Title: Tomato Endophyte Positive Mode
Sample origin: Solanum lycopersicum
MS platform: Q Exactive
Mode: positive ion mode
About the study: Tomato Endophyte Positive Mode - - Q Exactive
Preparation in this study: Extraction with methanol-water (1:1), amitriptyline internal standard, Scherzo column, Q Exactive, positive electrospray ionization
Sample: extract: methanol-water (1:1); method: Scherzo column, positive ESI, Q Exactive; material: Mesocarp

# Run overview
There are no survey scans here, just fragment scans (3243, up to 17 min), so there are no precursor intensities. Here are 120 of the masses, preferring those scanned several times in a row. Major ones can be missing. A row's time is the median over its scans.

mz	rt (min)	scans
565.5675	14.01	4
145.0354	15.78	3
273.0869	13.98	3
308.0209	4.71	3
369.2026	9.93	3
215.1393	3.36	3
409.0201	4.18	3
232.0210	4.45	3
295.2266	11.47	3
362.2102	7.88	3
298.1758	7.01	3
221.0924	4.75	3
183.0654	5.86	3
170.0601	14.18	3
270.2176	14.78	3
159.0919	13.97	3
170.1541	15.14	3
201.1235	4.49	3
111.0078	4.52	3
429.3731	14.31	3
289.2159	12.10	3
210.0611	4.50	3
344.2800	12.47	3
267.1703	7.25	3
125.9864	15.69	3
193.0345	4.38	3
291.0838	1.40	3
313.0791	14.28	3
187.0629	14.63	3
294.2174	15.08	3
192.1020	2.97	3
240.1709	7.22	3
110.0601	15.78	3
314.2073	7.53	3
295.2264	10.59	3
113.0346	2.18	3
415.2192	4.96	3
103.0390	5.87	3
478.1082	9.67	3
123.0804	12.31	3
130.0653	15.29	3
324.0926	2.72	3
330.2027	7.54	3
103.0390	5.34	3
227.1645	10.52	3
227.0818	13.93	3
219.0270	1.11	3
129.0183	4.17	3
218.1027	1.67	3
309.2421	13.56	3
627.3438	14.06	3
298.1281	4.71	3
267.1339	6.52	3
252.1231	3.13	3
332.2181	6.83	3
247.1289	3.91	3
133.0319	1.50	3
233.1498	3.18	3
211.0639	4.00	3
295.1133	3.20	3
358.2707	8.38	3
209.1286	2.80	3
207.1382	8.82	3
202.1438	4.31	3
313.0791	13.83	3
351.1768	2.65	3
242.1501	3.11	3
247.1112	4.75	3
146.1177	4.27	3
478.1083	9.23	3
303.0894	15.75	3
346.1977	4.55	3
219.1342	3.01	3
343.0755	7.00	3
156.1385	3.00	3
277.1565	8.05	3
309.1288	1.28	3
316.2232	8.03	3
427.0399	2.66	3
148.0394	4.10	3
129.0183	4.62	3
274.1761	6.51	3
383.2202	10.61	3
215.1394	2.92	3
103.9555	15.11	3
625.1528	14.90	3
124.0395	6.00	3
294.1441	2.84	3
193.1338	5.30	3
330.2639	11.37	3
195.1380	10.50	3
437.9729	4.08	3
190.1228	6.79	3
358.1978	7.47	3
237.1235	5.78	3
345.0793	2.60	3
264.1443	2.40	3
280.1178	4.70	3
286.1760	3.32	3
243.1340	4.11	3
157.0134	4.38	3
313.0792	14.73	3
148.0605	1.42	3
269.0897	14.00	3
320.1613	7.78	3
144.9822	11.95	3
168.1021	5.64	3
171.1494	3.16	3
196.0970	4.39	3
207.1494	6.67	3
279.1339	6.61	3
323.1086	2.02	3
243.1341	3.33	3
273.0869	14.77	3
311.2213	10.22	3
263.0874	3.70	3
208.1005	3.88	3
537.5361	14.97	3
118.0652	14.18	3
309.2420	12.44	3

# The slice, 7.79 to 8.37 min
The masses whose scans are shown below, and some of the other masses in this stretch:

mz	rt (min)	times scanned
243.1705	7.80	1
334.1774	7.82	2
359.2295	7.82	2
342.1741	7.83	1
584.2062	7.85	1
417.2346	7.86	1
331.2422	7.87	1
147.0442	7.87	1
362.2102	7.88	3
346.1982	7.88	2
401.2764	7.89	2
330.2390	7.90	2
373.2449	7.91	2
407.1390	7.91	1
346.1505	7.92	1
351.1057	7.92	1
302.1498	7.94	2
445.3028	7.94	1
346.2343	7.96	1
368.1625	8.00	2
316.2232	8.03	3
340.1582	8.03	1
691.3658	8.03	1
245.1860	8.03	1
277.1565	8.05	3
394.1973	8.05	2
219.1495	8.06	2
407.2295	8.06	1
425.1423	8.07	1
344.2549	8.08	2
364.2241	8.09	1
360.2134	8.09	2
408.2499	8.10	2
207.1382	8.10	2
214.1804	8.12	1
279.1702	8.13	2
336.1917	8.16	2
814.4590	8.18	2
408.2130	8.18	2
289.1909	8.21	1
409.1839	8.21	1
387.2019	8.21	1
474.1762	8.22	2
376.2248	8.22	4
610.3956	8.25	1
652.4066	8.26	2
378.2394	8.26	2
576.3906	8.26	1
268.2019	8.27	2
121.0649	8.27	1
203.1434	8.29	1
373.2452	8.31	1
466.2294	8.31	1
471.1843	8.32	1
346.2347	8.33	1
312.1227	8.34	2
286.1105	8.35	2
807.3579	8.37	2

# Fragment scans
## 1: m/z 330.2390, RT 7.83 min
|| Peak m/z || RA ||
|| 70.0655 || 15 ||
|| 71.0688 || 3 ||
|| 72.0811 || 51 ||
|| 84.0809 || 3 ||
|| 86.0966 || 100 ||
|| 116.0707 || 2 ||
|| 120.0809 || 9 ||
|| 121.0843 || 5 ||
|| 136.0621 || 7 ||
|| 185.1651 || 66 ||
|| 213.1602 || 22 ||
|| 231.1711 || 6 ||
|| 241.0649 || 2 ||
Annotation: Ion C16H32N3O4+, likely [M+H]+ of C16H31N3O4; structure open.
Chance of each structure for C16H31N3O4 [M+H]+:
- 11% Leu-Val-Val, CC(C)CC(N)C(=O)NC(C(=O)NC(C(=O)O)C(C)C)C(C)C
- 5% Ile-Val-Val, CCC(C)C(N)C(=O)NC(C(=O)NC(C(=O)O)C(C)C)C(C)C
- 5% Val-Ile-Val, CCC(C)C(NC(=O)C(N)C(C)C)C(=O)NC(C(=O)O)C(C)C
- 3% Val-Leu-Val, CC(C)CC(NC(=O)C(N)C(C)C)C(=O)NC(C(=O)O)C(C)C
- 76% something else
Assigned peaks:
- 231.1711 = C11H23N2O3+ (C5H9NO lost)
- 213.1602 = C11H21N2O2+ (C5H11NO2 lost)
- 185.1651 = C10H21N2O+ (C6H11NO3 lost)
- 120.0809 = C8H10N+
- 86.0966 = C5H12N+
- 72.0811 = C4H10N+
- 70.0655 = C4H8N+

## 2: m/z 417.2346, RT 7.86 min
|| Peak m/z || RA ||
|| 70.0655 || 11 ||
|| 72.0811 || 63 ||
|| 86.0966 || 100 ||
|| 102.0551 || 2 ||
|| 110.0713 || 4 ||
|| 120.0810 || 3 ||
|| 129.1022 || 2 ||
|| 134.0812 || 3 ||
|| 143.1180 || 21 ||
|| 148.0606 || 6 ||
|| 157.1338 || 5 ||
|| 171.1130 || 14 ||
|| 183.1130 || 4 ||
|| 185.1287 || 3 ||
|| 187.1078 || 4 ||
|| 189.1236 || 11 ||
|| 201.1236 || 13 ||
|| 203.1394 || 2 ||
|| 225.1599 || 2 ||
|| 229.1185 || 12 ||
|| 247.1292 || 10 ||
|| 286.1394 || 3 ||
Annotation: Ion C18H33N4O7+, likely [M+H]+ of C18H32N4O7; structure open. This scan alone may not settle the call.
Assigned peaks:
- 247.1292 = C10H19N2O5+ (C8H14N2O2 lost)
- 229.1185 = C10H17N2O4+ (C8H16N2O3 lost)
- 201.1236 = C9H17N2O3+
- 189.1236 = C8H17N2O3+
- 187.1078 = C8H15N2O3+
- 183.1130 = C9H15N2O2+
- 171.1130 = C8H15N2O2+
- 157.1338 = C8H17N2O+
- 148.0606 = C5H10NO4+
- 143.1180 = C7H15N2O+
- 110.0713 = C5H8N3+
- 86.0966 = C5H12N+
- 72.0811 = C4H10N+
- 70.0655 = C4H8N+

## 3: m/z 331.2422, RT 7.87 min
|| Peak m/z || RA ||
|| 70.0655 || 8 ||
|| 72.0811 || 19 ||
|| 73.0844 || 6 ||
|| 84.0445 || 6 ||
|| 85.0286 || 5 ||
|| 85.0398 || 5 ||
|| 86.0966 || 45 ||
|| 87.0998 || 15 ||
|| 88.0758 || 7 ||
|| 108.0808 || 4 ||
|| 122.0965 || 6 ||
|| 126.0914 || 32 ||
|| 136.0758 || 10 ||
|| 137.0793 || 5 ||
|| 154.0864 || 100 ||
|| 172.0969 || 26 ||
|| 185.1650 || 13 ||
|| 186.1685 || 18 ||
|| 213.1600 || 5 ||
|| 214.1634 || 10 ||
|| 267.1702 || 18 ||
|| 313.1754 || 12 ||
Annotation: Low-mass fragments fit 126.0914 C7H12NO+, 122.0965 C8H12N+, 88.0758 C4H10NO+, 86.0966 C5H12N+, 85.0398 C3H5N2O+, 85.0286 C4H5O2+, 84.0445 C4H6NO+, 72.0811 C4H10N+, 70.0655 C4H8N+. Possible markers: 86.0966 (leucine or isoleucine immonium). Formula: undetermined. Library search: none.

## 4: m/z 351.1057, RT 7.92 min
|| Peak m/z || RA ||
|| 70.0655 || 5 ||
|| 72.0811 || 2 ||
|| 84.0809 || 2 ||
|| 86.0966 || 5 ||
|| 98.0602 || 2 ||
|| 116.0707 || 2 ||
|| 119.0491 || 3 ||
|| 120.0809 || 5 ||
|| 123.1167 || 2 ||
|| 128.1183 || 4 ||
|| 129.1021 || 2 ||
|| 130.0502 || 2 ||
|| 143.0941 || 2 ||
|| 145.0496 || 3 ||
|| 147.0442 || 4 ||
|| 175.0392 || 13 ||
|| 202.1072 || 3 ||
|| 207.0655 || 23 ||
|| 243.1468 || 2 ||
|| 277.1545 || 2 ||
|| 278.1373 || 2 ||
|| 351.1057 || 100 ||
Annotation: Low-mass fragments fit 130.0502 C5H8NO3+, 128.1183 C6H14N3+, 123.1167 C9H15+, 120.0809 C8H10N+, 116.0707 C5H10NO2+, 98.0602 C5H8NO+, 86.0966 C5H12N+, 84.0809 C5H10N+, 72.0811 C4H10N+, 70.0655 C4H8N+. Possible markers: 120.0809 (phenylalanine immonium), 86.0966 (leucine or isoleucine immonium), 70.0655 (proline immonium). Formula: undetermined. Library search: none.

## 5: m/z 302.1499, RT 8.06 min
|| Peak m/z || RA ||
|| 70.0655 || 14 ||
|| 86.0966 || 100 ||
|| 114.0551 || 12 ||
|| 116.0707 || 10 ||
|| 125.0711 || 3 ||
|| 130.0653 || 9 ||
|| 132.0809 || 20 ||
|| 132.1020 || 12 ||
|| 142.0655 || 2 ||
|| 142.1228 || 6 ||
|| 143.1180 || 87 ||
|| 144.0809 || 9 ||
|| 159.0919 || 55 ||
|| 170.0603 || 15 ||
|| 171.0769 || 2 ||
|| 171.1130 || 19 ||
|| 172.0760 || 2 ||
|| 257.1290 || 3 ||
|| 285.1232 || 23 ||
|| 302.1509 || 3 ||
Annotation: Likely trp-pro, NC(Cc1c[nH]c2ccccc12)C(=O)N1CCCC1C(=O)O or a close isomer (C16H19N3O3, [M+H]+). Likely class: Carboxylic acids and derivatives.
Assigned peaks:
- 302.1509 = precursor
- 285.1232 = C16H17N2O3+ (NH3 lost)
- 171.1130 = C8H15N2O2+ (C8H5NO lost)
- 170.0603 = C11H8NO+ (C5H12N2O2 lost)
- 159.0919 = C10H11N2+ (C6H9NO3 lost)
- 144.0809 = C10H10N+ (C6H10N2O3 lost)
- 143.1180 = C7H15N2O+ (C9H5NO2 lost)
- 142.1228 = C8H16NO+ (C8H4N2O2 lost)
- 132.1020 = C6H14NO2+ (C10H6N2O lost)
- 132.0809 = C9H10N+ (C7H10N2O3 lost)
- 130.0653 = C9H8N+ (C7H12N2O3 lost)
- 116.0707 = C5H10NO2+ (C11H10N2O lost)
- 114.0551 = C5H8NO2+ (C11H12N2O lost)
- 86.0966 = C5H12N+
- 70.0655 = C4H8N+

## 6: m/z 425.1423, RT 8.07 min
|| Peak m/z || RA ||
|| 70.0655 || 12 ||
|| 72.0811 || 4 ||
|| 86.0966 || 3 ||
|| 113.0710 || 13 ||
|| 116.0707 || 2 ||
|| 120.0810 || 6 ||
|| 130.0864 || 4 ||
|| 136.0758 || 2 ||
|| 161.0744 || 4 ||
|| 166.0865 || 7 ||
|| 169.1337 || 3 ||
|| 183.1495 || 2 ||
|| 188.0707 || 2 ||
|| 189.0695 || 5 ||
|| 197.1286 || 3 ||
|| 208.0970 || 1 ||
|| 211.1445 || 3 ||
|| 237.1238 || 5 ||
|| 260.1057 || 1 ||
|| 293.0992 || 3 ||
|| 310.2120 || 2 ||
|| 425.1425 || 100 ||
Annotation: Tentatively S-N6-succinyladenosine, O=C(O)CC(Nc1ncnc2c1ncn2C1OC(CO)C(O)C1O)C(=O)O (C14H17N5O8, [M+CH3CN+H]+). Another ion of the same compound would help confirm this.
Assigned peaks:
- 425.1425 = precursor
- 293.0992 = C11H13N6O4+ (C5H8O4 lost)
- 237.1238 = C12H17N2O3+ (C4H4N4O5 lost)
- 208.0970 = C11H14NO3+
- 197.1286 = C10H17N2O2+
- 188.0707 = C11H10NO2+
- 169.1337 = C9H17N2O+
- 166.0865 = C9H12NO2+
- 136.0758 = C8H10NO+
- 130.0864 = C6H12NO2+
- 120.0810 = C8H10N+
- 116.0707 = C5H10NO2+
- 113.0710 = C5H9N2O+
- 86.0966 = C5H12N+
- 72.0811 = C4H10N+
- 70.0655 = C4H8N+

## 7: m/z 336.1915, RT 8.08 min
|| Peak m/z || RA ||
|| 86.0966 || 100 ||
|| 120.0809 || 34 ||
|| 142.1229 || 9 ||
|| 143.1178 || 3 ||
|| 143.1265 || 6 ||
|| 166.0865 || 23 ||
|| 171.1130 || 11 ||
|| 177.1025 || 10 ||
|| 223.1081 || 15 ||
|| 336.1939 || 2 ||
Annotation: Tentatively Ile-Gly-Phe, CCC(C)C(N)C(=O)NCC(=O)NC(Cc1ccccc1)C(=O)O or a related isomer (C17H25N3O4, [M+H]+). Likely class: Polypeptides.
Assigned peaks:
- 336.1939 = precursor
- 223.1081 = C11H15N2O3+ (C6H11NO lost)
- 177.1025 = C10H13N2O+ (C7H13NO3 lost)
- 171.1130 = C8H15N2O2+ (C9H11NO2 lost)
- 166.0865 = C9H12NO2+ (C8H14N2O2 lost)
- 142.1229 = C8H16NO+ (C9H10N2O3 lost)
- 120.0809 = C8H10N+
- 86.0966 = C5H12N+

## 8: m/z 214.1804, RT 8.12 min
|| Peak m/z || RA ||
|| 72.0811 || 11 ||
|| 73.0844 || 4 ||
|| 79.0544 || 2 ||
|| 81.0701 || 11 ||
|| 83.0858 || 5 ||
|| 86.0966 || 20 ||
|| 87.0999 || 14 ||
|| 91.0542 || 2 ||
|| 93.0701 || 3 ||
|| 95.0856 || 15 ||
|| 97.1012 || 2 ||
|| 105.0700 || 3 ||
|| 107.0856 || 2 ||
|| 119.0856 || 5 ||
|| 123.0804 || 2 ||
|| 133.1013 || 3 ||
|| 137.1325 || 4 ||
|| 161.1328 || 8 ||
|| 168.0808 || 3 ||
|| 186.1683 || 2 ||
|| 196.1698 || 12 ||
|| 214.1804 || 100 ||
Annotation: Ion C12H24NO2+, likely [M+H]+ of C12H23NO2; structure open.
Chance of each structure for C12H23NO2 [M+H]+:
- 44% 12-aminododec-5-enoic acid, NCCCCCCC=CCCCC(=O)O
- 56% something else
Assigned peaks:
- 214.1804 = precursor
- 196.1698 = C12H22NO+ (H2O lost)
- 161.1328 = C12H17+ (2 H2O + NH3 lost)
- 137.1325 = C10H17+ (C2H7NO2 lost)
- 133.1013 = C10H13+
- 119.0856 = C9H11+
- 107.0856 = C8H11+
- 105.0700 = C8H9+
- 97.1012 = C7H13+ (C5H11NO2 lost)
- 95.0856 = C7H11+ (C5H13NO2 lost)
- 93.0701 = C7H9+
- 91.0542 = C7H7+
- 86.0966 = C5H12N+ (C7H12O2 lost)
- 83.0858 = C6H11+ (C6H13NO2 lost)
- 81.0701 = C6H9+ (C6H15NO2 lost)
- 79.0544 = C6H7+
- 72.0811 = C4H10N+ (C8H14O2 lost)

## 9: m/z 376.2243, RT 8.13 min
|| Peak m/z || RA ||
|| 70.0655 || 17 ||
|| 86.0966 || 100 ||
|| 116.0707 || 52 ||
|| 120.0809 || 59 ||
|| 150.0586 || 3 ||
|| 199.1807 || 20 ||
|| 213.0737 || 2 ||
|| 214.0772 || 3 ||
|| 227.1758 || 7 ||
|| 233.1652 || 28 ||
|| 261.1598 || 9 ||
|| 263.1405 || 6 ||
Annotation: Tentatively Leu-Phe-Pro, CC(C)CC(N)C(=O)NC(Cc1ccccc1)C(=O)N1CCCC1C(=O)O or a related isomer (C20H29N3O4, [M+H]+). Likely class: Carboxylic acids and derivatives.
Chance of each structure for C20H29N3O4 [M+H]+:
- 25% Leu-Phe-Pro, CC(C)CC(N)C(=O)NC(Cc1ccccc1)C(=O)N1CCCC1C(=O)O
- 9% Ile-Phe-Pro, CCC(C)C(N)C(=O)NC(Cc1ccccc1)C(=O)N1CCCC1C(=O)O
- 4% Phe-Leu-Pro, CC(C)CC(NC(=O)C(N)Cc1ccccc1)C(=O)N1CCCC1C(=O)O
- 4% Phe-Ile-Pro, CCC(C)C(NC(=O)C(N)Cc1ccccc1)C(=O)N1CCCC1C(=O)O
- 58% something else
Assigned peaks:
- 263.1405 = C14H19N2O3+ (C6H11NO lost)
- 261.1598 = C15H21N2O2+ (C5H9NO2 lost)
- 233.1652 = C14H21N2O+ (C6H9NO3 lost)
- 227.1758 = C12H23N2O2+ (C8H7NO2 lost)
- 199.1807 = C11H23N2O+ (C9H7NO3 lost)
- 120.0809 = C8H10N+
- 116.0707 = C5H10NO2+
- 86.0966 = C5H12N+
- 70.0655 = C4H8N+

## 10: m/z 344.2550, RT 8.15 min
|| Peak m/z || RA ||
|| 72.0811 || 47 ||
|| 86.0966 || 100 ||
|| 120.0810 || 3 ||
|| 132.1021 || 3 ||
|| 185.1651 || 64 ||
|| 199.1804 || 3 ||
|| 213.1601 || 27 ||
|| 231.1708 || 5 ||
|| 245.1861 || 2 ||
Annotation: Ion C17H34N3O4+, likely [M+H]+ of C17H33N3O4; structure open.
Chance of each structure for C17H33N3O4 [M+H]+:
- 6% Val-Ile-Ile, CCC(C)C(NC(=O)C(NC(=O)C(N)C(C)C)C(C)CC)C(=O)O
- 4% Val-Ile-Leu, CCC(C)C(NC(=O)C(N)C(C)C)C(=O)NC(CC(C)C)C(=O)O
- 3% Val-Leu-Ile, CCC(C)C(NC(=O)C(CC(C)C)NC(=O)C(N)C(C)C)C(=O)O
- 87% something else
Assigned peaks:
- 231.1708 = C11H23N2O3+ (C6H11NO lost)
- 213.1601 = C11H21N2O2+ (C6H13NO2 lost)
- 185.1651 = C10H21N2O+ (C7H13NO3 lost)
- 86.0966 = C5H12N+
- 72.0811 = C4H10N+

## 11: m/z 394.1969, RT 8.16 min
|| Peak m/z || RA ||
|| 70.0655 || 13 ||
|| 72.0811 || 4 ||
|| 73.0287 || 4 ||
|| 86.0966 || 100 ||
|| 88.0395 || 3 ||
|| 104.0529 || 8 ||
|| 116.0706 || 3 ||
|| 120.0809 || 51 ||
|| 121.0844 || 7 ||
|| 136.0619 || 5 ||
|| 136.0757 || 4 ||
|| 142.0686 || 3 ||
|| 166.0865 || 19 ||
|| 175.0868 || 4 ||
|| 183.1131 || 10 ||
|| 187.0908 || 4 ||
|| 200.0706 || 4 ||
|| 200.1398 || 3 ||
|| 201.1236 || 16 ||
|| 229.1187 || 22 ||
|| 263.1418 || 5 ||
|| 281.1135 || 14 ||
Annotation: Ion C19H28N3O6+, likely [M+H]+ of C19H27N3O6; structure open.
Assigned peaks:
- 281.1135 = C13H17N2O5+ (C6H11NO lost)
- 229.1187 = C10H17N2O4+ (C9H11NO2 lost)
- 201.1236 = C9H17N2O3+ (C10H11NO3 lost)
- 183.1131 = C9H15N2O2+
- 175.0868 = C10H11N2O+
- 166.0865 = C9H12NO2+
- 136.0757 = C8H10NO+
- 120.0809 = C8H10N+
- 86.0966 = C5H12N+
- 70.0655 = C4H8N+

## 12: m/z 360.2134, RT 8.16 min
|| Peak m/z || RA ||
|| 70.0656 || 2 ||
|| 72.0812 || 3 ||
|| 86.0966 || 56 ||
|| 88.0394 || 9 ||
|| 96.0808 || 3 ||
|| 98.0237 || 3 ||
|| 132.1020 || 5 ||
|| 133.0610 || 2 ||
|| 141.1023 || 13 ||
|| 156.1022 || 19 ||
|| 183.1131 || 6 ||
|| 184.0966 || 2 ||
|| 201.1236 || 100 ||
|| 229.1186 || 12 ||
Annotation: Ion C16H30N3O6+, likely [M+H]+ of C16H29N3O6; structure open.
Chance of each structure for C16H29N3O6 [M+H]+:
- 11% Asp-Ile-Ile, CCC(C)C(NC(=O)C(NC(=O)C(N)CC(=O)O)C(C)CC)C(=O)O
- 8% Asp-Leu-Ile, CCC(C)C(NC(=O)C(CC(C)C)NC(=O)C(N)CC(=O)O)C(=O)O
- 7% Asp-Leu-Leu, CC(C)CC(NC(=O)C(CC(C)C)NC(=O)C(N)CC(=O)O)C(=O)O
- 7% Asp-Ile-Leu, CCC(C)C(NC(=O)C(N)CC(=O)O)C(=O)NC(CC(C)C)C(=O)O
- 67% something else
Assigned peaks:
- 229.1186 = C10H17N2O4+ (C6H13NO2 lost)
- 201.1236 = C9H17N2O3+ (C7H13NO3 lost)
- 183.1131 = C9H15N2O2+ (C7H15NO4 lost)
- 156.1022 = C8H14NO2+
- 141.1023 = C7H13N2O+
- 132.1020 = C6H14NO2+
- 88.0394 = C3H6NO2+
- 86.0966 = C5H12N+

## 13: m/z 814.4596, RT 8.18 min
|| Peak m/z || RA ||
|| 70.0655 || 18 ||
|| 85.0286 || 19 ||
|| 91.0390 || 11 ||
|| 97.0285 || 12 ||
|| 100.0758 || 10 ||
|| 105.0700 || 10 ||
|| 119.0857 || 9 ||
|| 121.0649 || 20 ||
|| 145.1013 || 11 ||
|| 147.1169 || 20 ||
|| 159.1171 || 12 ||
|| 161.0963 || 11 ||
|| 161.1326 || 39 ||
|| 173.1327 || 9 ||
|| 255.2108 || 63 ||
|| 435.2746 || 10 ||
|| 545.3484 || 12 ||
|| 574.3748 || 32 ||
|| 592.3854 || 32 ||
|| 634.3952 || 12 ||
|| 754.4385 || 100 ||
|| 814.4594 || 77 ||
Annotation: Ion C41H68NO15+, likely [M+H]+ of C41H67NO15; structure open. Likely class: Steroids and steroid derivatives.
Assigned peaks:
- 814.4594 = precursor
- 754.4385 = C39H64NO13+ (C2H4O2 lost)
- 634.3952 = C35H56NO9+ (C6H12O6 lost)
- 592.3854 = C33H54NO8+
- 574.3748 = C33H52NO7+
- 545.3484 = C32H49O7+
- 435.2746 = C25H39O6+
- 255.2108 = C19H27+
- 173.1327 = C13H17+
- 161.1326 = C12H17+
- 161.0963 = C11H13O+
- 159.1171 = C12H15+
- 147.1169 = C11H15+
- 145.1013 = C11H13+
- 121.0649 = C8H9O+
- 119.0857 = C9H11+
- 105.0700 = C8H9+
- 100.0758 = C5H10NO+
- 97.0285 = C5H5O2+
- 91.0390 = C3H7O3+
- 85.0286 = C4H5O2+
- 70.0655 = C4H8N+

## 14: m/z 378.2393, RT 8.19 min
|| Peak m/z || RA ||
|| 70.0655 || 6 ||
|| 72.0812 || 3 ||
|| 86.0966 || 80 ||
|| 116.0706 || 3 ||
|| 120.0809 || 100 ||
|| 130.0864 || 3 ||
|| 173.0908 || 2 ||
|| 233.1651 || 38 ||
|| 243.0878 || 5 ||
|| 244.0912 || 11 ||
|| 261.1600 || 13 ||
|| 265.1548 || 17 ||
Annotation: Tentatively Ile-Phe-Val, CCC(C)C(N)C(=O)NC(Cc1ccccc1)C(=O)NC(C(=O)O)C(C)C or a related isomer (C20H31N3O4, [M+H]+).
Assigned peaks:
- 265.1548 = C14H21N2O3+ (C6H11NO lost)
- 261.1600 = C15H21N2O2+ (C5H11NO2 lost)
- 233.1651 = C14H21N2O+ (C6H11NO3 lost)
- 120.0809 = C8H10N+
- 86.0966 = C5H12N+
- 70.0655 = C4H8N+

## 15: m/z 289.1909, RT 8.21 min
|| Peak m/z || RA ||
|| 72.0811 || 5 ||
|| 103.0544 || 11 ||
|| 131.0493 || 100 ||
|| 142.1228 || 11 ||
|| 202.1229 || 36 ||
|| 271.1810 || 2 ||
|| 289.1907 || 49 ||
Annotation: Ion C17H25N2O2+, likely [M+H]+ of C17H24N2O2; structure open.
Chance of each structure for C17H24N2O2 [M+H]+:
- 17% CC(C)C(=O)NCCCCNC(=O)C=Cc1ccccc1
- 83% something else
Assigned peaks:
- 289.1907 = precursor
- 202.1229 = C13H16NO+ (C4H9NO lost)
- 142.1228 = C8H16NO+ (C9H9NO lost)
- 131.0493 = C9H7O+ (C8H18N2O lost)
- 103.0544 = C8H7+ (C9H18N2O2 lost)
- 72.0811 = C4H10N+

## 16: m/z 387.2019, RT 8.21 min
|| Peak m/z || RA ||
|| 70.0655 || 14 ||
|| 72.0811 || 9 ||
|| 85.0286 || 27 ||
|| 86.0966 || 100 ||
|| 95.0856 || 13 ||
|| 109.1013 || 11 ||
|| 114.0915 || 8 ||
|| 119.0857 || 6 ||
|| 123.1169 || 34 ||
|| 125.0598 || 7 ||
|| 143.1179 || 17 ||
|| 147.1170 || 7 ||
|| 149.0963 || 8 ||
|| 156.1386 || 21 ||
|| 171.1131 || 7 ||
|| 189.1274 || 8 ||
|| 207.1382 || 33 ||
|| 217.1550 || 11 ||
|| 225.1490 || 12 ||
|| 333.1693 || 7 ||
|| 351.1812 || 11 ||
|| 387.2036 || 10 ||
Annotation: Losses from the precursor: 2 H2O to 351.1812, C6H10O5 to 225.1490, C6H12O6 to 207.1382. Low-mass fragments fit 171.1131 C8H15N2O2+, 156.1386 C9H18NO+, 149.0963 C10H13O+, 147.1170 C11H15+, 143.1179 C7H15N2O+, 125.0598 C7H9O2+, 123.1169 C9H15+, 119.0857 C9H11+, 114.0915 C6H12NO+, 109.1013 C8H13+, 95.0856 C7H11+, 86.0966 C5H12N+, 85.0286 C4H5O2+, 72.0811 C4H10N+, 70.0655 C4H8N+. Possible markers: 86.0966 (leucine or isoleucine immonium). Formula candidates: C20H27N4O4+, score 0.17. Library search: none.

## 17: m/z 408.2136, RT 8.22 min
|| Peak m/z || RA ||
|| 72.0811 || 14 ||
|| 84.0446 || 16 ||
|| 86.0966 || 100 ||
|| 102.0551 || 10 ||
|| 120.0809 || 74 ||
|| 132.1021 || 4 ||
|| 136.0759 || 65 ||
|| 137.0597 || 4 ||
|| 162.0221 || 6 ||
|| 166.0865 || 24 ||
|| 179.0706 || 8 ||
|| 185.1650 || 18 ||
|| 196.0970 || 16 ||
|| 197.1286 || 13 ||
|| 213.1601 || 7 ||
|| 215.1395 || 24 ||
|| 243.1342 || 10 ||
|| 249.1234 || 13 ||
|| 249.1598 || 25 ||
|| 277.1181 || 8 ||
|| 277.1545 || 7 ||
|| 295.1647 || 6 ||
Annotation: Ion C20H30N3O6+, likely [M+H]+ of C20H29N3O6; structure open. Likely class: Polypeptides.
Chance of each structure for C20H29N3O6 [M+H]+:
- 8% Glu-Leu-Phe, CC(C)CC(NC(=O)C(N)CCC(=O)O)C(=O)NC(Cc1ccccc1)C(=O)O
- 3% Glu-Ile-Phe, CCC(C)C(NC(=O)C(N)CCC(=O)O)C(=O)NC(Cc1ccccc1)C(=O)O
- 89% something else
Assigned peaks:
- 295.1647 = C15H23N2O4+ (C5H7NO2 lost)
- 277.1545 = C15H21N2O3+ (C5H9NO3 lost)
- 277.1181 = C14H17N2O4+ (C6H13NO2 lost)
- 249.1598 = C14H21N2O2+ (C6H9NO4 lost)
- 249.1234 = C13H17N2O3+ (C7H13NO3 lost)
- 243.1342 = C11H19N2O4+ (C9H11NO2 lost)
- 215.1395 = C10H19N2O3+ (C10H11NO3 lost)
- 213.1601 = C11H21N2O2+ (C9H9NO4 lost)
- 197.1286 = C10H17N2O2+
- 196.0970 = C10H14NO3+
- 185.1650 = C10H21N2O+
- 179.0706 = C10H11O3+
- 166.0865 = C9H12NO2+
- 137.0597 = C8H9O2+
- 136.0759 = C8H10NO+
- 132.1021 = C6H14NO2+
- 120.0809 = C8H10N+
- 102.0551 = C4H8NO2+
- 86.0966 = C5H12N+
- 84.0446 = C4H6NO+
- 72.0811 = C4H10N+

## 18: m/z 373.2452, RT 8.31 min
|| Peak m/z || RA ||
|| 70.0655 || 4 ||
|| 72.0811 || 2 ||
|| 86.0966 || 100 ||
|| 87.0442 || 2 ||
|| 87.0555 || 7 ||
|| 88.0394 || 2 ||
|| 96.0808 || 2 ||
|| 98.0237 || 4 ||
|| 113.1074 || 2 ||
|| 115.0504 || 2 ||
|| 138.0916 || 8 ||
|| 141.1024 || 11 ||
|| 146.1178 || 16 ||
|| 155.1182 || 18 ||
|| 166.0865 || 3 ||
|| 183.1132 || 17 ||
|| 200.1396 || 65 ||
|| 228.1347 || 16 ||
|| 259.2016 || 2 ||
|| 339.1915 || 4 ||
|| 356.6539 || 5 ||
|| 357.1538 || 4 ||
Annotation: Ion C17H33N4O5+, likely [M+H]+ of C17H32N4O5; structure open. Likely class: Polypeptides.
Assigned peaks:
- 228.1347 = C10H18N3O3+ (C7H15NO2 lost)
- 200.1396 = C9H18N3O2+ (C8H15NO3 lost)
- 183.1132 = C9H15N2O2+ (C8H18N2O3 lost)
- 155.1182 = C8H15N2O+
- 146.1178 = C7H16NO2+
- 141.1024 = C7H13N2O+
- 138.0916 = C8H12NO+
- 87.0555 = C3H7N2O+
- 86.0966 = C5H12N+
- 70.0655 = C4H8N+

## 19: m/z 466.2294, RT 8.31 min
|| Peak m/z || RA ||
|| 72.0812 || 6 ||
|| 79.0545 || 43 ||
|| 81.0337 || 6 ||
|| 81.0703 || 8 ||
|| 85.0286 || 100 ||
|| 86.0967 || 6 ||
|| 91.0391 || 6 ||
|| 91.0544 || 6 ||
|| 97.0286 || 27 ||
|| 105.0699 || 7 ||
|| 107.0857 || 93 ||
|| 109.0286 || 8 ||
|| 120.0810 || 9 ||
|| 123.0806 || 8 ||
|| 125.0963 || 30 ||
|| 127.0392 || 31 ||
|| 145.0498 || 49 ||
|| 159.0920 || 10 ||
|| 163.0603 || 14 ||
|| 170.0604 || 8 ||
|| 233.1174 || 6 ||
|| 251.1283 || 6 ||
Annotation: Ion C20H36NO11+, likely [M+NH4]+ of C20H32O11; structure open.
Assigned peaks:
- 251.1283 = C14H19O4+
- 233.1174 = C14H17O3+
- 170.0604 = C11H8NO+
- 163.0603 = C6H11O5+
- 145.0498 = C6H9O4+
- 127.0392 = C6H7O3+
- 125.0963 = C8H13O+
- 123.0806 = C8H11O+
- 109.0286 = C6H5O2+
- 107.0857 = C8H11+
- 105.0699 = C8H9+
- 97.0286 = C5H5O2+
- 91.0544 = C7H7+
- 91.0391 = C3H7O3+
- 85.0286 = C4H5O2+
- 81.0703 = C6H9+
- 81.0337 = C5H5O+
- 79.0545 = C6H7+

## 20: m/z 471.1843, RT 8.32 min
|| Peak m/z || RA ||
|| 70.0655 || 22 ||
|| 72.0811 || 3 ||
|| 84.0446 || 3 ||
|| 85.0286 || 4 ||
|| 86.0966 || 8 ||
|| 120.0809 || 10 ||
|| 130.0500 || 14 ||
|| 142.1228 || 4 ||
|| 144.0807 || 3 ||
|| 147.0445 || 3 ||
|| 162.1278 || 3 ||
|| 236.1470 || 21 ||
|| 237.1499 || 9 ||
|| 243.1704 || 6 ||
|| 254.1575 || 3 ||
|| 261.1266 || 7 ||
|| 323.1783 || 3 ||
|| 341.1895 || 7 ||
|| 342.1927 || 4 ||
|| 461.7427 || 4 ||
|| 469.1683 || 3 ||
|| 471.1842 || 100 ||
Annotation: Comes out with scan 19, and the two masses fit one molecule, C20H32O11, as [M+NH4]+ there and [M+Na]+ here. From this scan alone: Low-mass fragments fit 162.1278 C11H16N+, 144.0807 C10H10N+, 142.1228 C8H16NO+, 130.0500 C5H8NO3+, 120.0809 C8H10N+, 86.0966 C5H12N+, 85.0286 C4H5O2+, 84.0446 C4H6NO+, 72.0811 C4H10N+, 70.0655 C4H8N+. Possible markers: 120.0809 (phenylalanine immonium), 86.0966 (leucine or isoleucine immonium), 70.0655 (proline immonium). Formula: undetermined. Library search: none.

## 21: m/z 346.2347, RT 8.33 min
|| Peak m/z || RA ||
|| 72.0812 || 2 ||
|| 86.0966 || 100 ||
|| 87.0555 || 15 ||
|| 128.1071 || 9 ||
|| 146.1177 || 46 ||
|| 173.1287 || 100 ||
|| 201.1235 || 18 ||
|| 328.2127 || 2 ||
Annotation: Ion C16H32N3O5+, likely [M+H]+ of C16H31N3O5; structure open.
Assigned peaks:
- 201.1235 = C9H17N2O3+ (C7H15NO2 lost)
- 173.1287 = C8H17N2O2+ (C8H15NO3 lost)
- 146.1177 = C7H16NO2+
- 128.1071 = C7H14NO+
- 87.0555 = C3H7N2O+
- 86.0966 = C5H12N+

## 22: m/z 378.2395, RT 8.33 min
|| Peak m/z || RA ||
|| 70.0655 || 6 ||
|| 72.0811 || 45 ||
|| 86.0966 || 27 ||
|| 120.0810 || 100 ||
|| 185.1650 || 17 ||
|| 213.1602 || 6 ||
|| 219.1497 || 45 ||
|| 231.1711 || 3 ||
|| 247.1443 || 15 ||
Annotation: Tentatively Phe-Leu-Val, CC(C)CC(NC(=O)C(N)Cc1ccccc1)C(=O)NC(C(=O)O)C(C)C or a related isomer (C20H31N3O4, [M+H]+).
Assigned peaks:
- 247.1443 = C14H19N2O2+ (C6H13NO2 lost)
- 219.1497 = C13H19N2O+ (C7H13NO3 lost)
- 213.1602 = C11H21N2O2+ (C9H11NO2 lost)
- 185.1650 = C10H21N2O+ (C10H11NO3 lost)
- 120.0810 = C8H10N+
- 86.0966 = C5H12N+
- 72.0811 = C4H10N+
- 70.0655 = C4H8N+

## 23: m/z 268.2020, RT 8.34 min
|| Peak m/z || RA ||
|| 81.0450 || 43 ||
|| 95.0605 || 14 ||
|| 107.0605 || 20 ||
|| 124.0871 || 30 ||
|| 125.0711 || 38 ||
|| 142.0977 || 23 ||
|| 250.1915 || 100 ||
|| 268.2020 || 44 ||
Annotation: Tentatively CCCCCCCC(=O)NC(CO)Cc1cnc[nH]1 (C14H25N3O2, [M+H]+). Likely class: Fatty Acyls.
Chance of each structure for C14H25N3O2 [M+H]+:
- 64% CCCCCCCC(=O)NC(CO)Cc1cnc[nH]1
- 36% something else
Assigned peaks:
- 268.2020 = precursor
- 250.1915 = C14H24N3O+ (H2O lost)
- 142.0977 = C6H12N3O+ (C8H14O lost)
- 125.0711 = C6H9N2O+ (C8H17NO lost)
- 124.0871 = C6H10N3+ (C8H16O2 lost)
- 107.0605 = C6H7N2+ (C8H19NO2 lost)
- 95.0605 = C5H7N2+ (C9H19NO2 lost)
- 81.0450 = C4H5N2+ (C10H21NO2 lost)

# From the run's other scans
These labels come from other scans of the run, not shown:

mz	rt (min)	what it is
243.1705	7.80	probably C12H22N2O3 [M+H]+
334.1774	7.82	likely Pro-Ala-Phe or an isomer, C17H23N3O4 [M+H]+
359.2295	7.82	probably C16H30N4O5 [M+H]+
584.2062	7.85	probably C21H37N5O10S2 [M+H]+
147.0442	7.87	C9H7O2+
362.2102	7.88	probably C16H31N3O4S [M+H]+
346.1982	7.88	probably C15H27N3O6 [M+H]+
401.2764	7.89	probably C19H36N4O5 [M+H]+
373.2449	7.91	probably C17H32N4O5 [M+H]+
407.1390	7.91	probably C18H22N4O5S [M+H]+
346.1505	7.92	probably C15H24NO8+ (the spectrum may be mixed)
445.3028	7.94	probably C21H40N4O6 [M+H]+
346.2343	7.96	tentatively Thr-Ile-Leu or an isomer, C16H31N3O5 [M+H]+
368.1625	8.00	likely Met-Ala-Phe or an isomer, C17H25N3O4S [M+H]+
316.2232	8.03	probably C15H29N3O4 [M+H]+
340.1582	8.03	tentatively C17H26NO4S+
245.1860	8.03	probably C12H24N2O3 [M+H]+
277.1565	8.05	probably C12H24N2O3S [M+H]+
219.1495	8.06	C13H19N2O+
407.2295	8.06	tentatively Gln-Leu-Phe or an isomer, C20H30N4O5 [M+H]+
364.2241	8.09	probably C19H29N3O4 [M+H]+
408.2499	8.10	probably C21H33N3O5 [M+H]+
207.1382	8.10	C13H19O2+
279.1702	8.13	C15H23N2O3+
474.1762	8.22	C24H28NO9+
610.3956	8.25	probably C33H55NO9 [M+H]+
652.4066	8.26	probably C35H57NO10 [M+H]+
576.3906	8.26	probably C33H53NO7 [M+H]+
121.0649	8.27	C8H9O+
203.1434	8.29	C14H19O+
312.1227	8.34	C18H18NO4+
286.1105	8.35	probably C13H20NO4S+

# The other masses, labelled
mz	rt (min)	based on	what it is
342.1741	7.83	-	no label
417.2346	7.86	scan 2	probably C18H32N4O7 [M+H]+
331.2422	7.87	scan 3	no label
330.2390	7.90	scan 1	probably C16H31N3O4 [M+H]+
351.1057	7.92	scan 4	no label
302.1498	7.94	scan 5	likely trp-pro or an isomer, C16H19N3O3 [M+H]+
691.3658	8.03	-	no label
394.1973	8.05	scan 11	probably C19H27N3O6 [M+H]+
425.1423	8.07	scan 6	tentatively S-N6-succinyladenosine, C14H17N5O8 [M+CH3CN+H]+
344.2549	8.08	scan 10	probably C17H33N3O4 [M+H]+
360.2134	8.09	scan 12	probably C16H29N3O6 [M+H]+
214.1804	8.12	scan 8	probably C12H23NO2 [M+H]+
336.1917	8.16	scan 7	tentatively Ile-Gly-Phe or an isomer, C17H25N3O4 [M+H]+
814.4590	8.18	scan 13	probably C41H67NO15 [M+H]+
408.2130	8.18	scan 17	probably C20H29N3O6 [M+H]+
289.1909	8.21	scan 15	probably C17H24N2O2 [M+H]+
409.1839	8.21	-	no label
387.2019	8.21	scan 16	no label
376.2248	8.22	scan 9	tentatively Leu-Phe-Pro or an isomer, C20H29N3O4 [M+H]+
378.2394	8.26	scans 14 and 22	tentatively Ile-Phe-Val or an isomer, C20H31N3O4 [M+H]+
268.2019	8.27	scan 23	tentatively CCCCCCCC(=O)NC(CO)Cc1cnc[nH]1, C14H25N3O2 [M+H]+
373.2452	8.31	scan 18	probably C17H32N4O5 [M+H]+
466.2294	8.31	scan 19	probably C20H32O11 [M+NH4]+
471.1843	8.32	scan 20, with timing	probably [M+Na]+ of the molecule that gives 466.2294 (C20H32O11)
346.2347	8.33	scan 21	probably C16H31N3O5 [M+H]+
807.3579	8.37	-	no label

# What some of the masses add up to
- At 8.31 min, 2 masses probably come from one molecule, C20H32O11: 466.2294 [M+NH4]+ and 471.1843 [M+Na]+.